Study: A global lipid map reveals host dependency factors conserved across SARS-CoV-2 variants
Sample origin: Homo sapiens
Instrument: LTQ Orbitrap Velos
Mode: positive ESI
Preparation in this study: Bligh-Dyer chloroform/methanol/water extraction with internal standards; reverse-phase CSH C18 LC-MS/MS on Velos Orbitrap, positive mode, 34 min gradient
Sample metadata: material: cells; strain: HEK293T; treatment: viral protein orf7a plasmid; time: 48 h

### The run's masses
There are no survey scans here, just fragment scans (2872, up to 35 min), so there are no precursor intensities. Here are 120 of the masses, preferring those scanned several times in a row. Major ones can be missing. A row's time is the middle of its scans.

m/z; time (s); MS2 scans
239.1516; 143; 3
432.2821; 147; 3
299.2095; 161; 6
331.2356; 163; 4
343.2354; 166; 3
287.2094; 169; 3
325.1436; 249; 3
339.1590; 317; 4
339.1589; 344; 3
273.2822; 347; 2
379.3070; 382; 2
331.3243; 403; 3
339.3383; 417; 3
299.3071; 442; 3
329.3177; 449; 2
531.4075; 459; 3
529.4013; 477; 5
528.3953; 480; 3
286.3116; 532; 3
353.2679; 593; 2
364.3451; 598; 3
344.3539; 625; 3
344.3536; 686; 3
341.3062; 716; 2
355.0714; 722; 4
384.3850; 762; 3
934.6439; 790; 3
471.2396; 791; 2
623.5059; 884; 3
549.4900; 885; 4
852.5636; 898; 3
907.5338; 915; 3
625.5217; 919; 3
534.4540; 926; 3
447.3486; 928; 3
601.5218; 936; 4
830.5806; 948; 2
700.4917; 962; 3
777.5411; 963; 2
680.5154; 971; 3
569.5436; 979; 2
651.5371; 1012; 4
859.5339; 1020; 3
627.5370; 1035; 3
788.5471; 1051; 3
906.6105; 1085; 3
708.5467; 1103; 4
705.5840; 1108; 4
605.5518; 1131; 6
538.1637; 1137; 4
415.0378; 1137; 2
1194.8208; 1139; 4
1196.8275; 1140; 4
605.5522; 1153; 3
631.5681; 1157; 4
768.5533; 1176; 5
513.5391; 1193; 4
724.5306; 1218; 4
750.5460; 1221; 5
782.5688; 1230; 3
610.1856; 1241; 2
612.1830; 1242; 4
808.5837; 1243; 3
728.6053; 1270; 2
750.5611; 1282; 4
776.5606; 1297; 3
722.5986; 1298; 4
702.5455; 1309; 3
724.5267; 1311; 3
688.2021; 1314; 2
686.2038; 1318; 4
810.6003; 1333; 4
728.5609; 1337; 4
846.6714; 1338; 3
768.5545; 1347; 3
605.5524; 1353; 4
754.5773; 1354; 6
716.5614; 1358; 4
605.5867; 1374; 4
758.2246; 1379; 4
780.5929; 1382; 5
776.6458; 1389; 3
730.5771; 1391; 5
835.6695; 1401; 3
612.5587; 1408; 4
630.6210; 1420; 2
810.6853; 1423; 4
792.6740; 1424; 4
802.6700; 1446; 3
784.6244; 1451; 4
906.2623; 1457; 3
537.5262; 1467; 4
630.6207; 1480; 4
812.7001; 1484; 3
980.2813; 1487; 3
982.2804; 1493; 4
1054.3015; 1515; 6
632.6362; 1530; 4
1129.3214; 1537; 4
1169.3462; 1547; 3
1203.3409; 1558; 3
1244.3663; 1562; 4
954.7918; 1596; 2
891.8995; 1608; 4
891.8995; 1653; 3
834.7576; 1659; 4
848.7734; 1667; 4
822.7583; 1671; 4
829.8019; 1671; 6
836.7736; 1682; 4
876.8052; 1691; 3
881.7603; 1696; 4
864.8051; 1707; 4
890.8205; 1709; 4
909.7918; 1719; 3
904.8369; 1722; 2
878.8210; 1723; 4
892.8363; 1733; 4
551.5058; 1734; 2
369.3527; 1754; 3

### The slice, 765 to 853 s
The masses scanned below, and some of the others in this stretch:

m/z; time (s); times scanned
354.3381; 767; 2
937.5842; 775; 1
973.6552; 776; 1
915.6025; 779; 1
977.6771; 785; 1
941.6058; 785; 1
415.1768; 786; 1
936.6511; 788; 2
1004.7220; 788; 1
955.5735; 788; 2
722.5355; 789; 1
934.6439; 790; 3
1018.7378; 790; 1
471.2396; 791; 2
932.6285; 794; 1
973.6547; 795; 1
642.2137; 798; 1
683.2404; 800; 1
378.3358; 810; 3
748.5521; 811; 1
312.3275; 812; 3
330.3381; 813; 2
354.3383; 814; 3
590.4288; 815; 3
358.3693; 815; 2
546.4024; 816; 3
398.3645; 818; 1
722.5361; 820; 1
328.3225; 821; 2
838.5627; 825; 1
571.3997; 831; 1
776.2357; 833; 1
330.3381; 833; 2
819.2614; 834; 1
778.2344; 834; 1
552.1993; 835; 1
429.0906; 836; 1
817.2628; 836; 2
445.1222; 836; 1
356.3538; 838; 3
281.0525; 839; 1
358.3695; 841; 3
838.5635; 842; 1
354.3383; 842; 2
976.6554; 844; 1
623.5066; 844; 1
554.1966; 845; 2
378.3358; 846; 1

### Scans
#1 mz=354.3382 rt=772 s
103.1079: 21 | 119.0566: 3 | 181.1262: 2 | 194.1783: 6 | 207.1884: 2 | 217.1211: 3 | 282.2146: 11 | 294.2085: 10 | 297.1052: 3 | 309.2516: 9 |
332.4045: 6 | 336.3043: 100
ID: Ion formula C22H44NO2+; adduct and structure open. (p = 0.93)

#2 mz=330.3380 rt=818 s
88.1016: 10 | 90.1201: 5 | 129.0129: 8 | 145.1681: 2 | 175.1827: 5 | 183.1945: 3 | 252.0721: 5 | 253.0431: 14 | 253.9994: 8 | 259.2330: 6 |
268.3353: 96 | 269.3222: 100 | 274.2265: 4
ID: Ion formula probably C20H44NO2+. This scan alone may not settle the call.

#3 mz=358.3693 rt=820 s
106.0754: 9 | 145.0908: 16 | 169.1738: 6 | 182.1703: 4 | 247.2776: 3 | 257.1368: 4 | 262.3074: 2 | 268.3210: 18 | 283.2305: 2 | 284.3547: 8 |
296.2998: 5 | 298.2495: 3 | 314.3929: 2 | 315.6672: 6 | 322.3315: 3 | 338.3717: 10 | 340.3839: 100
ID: Ion formula probably C22H48NO2+. Much of the strong signal is not assigned to this ion.

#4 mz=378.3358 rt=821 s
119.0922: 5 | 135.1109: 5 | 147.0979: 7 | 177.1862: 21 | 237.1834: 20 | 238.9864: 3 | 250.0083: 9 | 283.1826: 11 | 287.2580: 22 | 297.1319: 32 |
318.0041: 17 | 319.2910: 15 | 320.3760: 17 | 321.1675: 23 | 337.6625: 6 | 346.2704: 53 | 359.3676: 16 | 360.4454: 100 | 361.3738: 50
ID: Ion formula C22H45NNaO2+; adduct and structure open. Another ion of the same compound would help confirm this. Much of the strong signal is not assigned to this ion.

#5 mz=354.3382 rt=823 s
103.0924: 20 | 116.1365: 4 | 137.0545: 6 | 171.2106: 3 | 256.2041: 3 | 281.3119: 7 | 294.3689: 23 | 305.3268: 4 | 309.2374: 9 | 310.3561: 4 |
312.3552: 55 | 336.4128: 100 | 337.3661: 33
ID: Ion formula probably C22H44NO2+. This scan alone may not settle the call. Much of the strong signal is not assigned to this ion.

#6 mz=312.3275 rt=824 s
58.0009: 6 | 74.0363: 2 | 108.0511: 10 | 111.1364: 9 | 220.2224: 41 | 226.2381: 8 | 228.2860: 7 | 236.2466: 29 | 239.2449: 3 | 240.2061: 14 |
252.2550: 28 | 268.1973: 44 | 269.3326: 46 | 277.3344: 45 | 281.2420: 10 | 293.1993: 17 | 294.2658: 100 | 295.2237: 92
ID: Ion formula probably C20H42NO+. This scan alone may not settle the call. Much of the strong signal is not assigned to this ion.

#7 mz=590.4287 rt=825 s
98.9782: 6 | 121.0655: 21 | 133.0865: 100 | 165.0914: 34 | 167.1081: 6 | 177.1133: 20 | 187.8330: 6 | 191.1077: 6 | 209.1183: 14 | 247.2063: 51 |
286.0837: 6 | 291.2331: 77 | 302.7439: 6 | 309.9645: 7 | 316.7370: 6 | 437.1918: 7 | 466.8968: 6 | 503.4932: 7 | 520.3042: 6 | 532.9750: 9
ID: Tentatively CCCCCCCCCc1ccc(OCCOCCOCCOCCOCCOCCOCCOCCO)cc1 or a related isomer (C31H56O9, [M+NH4]+). (p = 0.52).
Annotated peaks: 121.0655 C8H9O+; 165.0914 C10H13O2+; 167.1081 C10H15O2+; 191.1077 C12H15O2+; 209.1183 C12H17O3+; 247.2063 C17H27O+; 291.2331 C19H31O2+
Structure candidates for C31H56O9 [M+NH4]+, most likely first: CCCCCCCCCc1ccc(OCCOCCOCCOCCOCCOCCOCCOCCO)cc1: 0.33; CCC(C)CCC(CC)c1ccc(OCCOCCOCCOCCOCCOCCOCCOCCO)cc1: 0.04; CCCCCCC(C)(C)c1ccc(OCCOCCOCCOCCOCCOCCOCCOCCO)cc1: 0.04; CCCCC(CCCC)c1ccc(OCCOCCOCCOCCOCCOCCOCCOCCO)cc1: 0.03; other: 0.56

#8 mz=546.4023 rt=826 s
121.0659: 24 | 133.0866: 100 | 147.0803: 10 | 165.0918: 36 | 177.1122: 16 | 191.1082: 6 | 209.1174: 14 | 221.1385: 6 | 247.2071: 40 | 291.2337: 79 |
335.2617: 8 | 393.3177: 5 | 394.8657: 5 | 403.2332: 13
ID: Tentatively CCCCCCCCCc1ccc(OCCOCCOCCOCCOCCOCCOCCO)cc1 or a related isomer (C29H52O8, [M+NH4]+). (p = 0.51).
Annotated peaks: 121.0659 C8H9O+; 147.0803 C10H11O+; 165.0918 C10H13O2+; 191.1082 C12H15O2+; 209.1174 C12H17O3+; 247.2071 C17H27O+; 291.2337 C19H31O2+; 403.2332 C20H35O8+
Structure candidates for C29H52O8 [M+NH4]+, most likely first: CCCCCCCCCc1ccc(OCCOCCOCCOCCOCCOCCOCCO)cc1: 0.21; CCCCCCC(C)(C)c1ccc(OCCOCCOCCOCCOCCOCCOCCO)cc1: 0.17; other: 0.62

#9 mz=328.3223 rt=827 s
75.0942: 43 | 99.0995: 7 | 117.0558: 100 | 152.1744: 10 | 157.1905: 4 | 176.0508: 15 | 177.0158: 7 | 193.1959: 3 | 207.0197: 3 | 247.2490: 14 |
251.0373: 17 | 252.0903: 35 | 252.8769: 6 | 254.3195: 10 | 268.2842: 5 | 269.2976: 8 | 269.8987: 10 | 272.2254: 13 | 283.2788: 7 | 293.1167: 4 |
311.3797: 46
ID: Ion formula C20H42NO2+; adduct and structure open. Much of the strong signal is not assigned to this ion.

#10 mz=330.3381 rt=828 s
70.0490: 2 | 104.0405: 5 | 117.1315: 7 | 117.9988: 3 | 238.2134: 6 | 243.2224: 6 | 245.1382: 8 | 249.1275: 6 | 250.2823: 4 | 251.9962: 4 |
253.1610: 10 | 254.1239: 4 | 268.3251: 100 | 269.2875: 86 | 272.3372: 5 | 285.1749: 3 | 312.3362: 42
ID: Ion formula probably C20H44NO2+. Much of the strong signal is not assigned to this ion.

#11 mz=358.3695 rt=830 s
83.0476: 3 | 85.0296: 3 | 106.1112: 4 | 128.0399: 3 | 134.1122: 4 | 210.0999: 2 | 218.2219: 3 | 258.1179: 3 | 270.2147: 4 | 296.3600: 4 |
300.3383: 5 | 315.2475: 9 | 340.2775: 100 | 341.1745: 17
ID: Ion formula probably C22H48NO2+. Much of the strong signal is not assigned to this ion.

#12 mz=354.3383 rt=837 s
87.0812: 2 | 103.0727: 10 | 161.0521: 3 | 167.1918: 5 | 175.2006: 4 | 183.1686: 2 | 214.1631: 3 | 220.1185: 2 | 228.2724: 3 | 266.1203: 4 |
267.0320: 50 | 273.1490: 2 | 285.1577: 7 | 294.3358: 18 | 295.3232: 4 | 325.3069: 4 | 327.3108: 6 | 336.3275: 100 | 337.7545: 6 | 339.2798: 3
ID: Ion formula C22H44NO2+; adduct and structure open. (p = 0.96).
Annotated peaks: 336.3275 C22H42NO+

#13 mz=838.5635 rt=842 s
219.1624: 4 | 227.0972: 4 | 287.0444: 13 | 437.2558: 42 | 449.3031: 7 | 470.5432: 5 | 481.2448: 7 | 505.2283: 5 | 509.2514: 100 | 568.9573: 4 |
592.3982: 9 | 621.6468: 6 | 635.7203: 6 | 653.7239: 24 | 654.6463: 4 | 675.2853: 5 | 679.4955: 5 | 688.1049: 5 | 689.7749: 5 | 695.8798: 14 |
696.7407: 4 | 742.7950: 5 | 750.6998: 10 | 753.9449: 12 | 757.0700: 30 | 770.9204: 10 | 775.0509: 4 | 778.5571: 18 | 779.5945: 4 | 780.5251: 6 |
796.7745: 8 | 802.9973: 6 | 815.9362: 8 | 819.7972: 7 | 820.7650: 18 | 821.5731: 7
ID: Ion formula probably C46H81NO10P+.
Annotated peaks: 287.0444 C14H9NO6+•; 437.2558 C24H37O7+; 449.3031 C23H46O6P+; 509.2514 C23H42O10P+; 592.3982 C30H59NO8P+; 778.5571 C45H79O8P+•

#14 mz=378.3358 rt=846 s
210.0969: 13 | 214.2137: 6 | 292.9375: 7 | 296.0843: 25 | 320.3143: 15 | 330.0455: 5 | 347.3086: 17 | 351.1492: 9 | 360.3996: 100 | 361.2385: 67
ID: Ion formula probably C22H45NNaO2+. Another ion of the same compound would help confirm this. Much of the strong signal is not assigned to this ion.

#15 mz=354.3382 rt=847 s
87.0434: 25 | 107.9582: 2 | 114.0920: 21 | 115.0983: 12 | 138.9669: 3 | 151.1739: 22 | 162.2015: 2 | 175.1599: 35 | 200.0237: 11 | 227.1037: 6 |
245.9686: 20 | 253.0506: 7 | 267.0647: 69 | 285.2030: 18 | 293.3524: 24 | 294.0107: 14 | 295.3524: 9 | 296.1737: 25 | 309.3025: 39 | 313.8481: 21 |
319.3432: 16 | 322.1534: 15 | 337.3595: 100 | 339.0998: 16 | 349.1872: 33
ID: Ion formula probably C22H44NO2+. Much of the strong signal is not assigned to this ion.

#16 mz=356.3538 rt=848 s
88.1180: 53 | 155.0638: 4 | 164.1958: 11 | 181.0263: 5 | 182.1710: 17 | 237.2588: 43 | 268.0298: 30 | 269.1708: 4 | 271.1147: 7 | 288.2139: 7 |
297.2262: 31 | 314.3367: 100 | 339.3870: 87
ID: Ion formula C22H46NO2+; adduct and structure open. Much of the strong signal is not assigned to this ion.

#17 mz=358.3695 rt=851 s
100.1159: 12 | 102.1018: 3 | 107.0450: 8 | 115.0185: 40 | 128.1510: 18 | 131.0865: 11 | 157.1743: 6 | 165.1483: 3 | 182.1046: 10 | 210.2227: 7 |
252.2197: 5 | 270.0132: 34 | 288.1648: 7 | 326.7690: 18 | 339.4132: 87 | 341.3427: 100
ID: Tentatively behenic-acid, CCCCCCCCCCCCCCCCCCCCCC(=O)O or a related isomer (C22H44O2, [M+NH4]+).

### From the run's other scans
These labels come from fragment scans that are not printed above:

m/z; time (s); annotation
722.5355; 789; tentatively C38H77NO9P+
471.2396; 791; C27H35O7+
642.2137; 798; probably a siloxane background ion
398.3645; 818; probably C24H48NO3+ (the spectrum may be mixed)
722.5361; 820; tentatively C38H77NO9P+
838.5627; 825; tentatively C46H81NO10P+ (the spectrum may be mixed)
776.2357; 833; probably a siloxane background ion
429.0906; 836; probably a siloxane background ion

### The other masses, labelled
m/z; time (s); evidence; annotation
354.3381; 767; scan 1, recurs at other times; C22H44NO2+ (perhaps background, or a peak's tail)
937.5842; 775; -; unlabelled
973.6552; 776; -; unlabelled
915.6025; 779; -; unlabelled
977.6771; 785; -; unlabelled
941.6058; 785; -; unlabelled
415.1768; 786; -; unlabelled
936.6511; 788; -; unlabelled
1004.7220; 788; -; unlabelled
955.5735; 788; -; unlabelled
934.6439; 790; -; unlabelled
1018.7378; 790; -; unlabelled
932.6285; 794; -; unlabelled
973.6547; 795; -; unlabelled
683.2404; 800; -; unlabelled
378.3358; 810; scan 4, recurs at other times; probably C22H45NNaO2+ (the spectrum may be mixed) (perhaps background, or a peak's tail)
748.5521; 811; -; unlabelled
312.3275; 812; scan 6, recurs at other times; tentatively C20H42NO+ (the spectrum may be mixed) (perhaps background, or a peak's tail)
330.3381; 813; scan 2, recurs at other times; tentatively C20H44NO2+ (perhaps background, or a peak's tail)
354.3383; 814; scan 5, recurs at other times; tentatively C22H44NO2+ (the spectrum may be mixed) (perhaps background, or a peak's tail)
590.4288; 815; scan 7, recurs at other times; tentatively CCCCCCCCCc1ccc(OCCOCCOCCOCCOCCOCCOCCOCCO)cc1 or an isomer, C31H56O9 [M+NH4]+, usually a lab contaminant (perhaps background, or a peak's tail)
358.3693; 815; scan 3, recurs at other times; tentatively C22H48NO2+ (the spectrum may be mixed) (perhaps background, or a peak's tail)
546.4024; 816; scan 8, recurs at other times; tentatively CCCCCCCCCc1ccc(OCCOCCOCCOCCOCCOCCOCCO)cc1 or an isomer, C29H52O8 [M+NH4]+, usually a lab contaminant (perhaps background, or a peak's tail)
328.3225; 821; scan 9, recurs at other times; probably C20H42NO2+ (the spectrum may be mixed) (perhaps background, or a peak's tail)
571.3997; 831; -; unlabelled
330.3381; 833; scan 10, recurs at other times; tentatively C20H44NO2+ (the spectrum may be mixed) (perhaps background, or a peak's tail)
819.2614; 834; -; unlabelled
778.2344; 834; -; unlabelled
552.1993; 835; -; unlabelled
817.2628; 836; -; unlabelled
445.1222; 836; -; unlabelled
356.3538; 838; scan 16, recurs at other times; probably C22H46NO2+ (the spectrum may be mixed) (perhaps background, or a peak's tail)
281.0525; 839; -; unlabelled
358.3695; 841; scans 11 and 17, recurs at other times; tentatively behenic-acid or an isomer, C22H44O2 [M+NH4]+ (perhaps background, or a peak's tail)
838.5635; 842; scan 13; tentatively C46H81NO10P+
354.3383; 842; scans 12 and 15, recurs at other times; C22H44NO2+ (perhaps background, or a peak's tail)
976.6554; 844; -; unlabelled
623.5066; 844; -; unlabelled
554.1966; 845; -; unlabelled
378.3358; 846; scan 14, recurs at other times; tentatively C22H45NNaO2+ (the spectrum may be mixed) (perhaps background, or a peak's tail)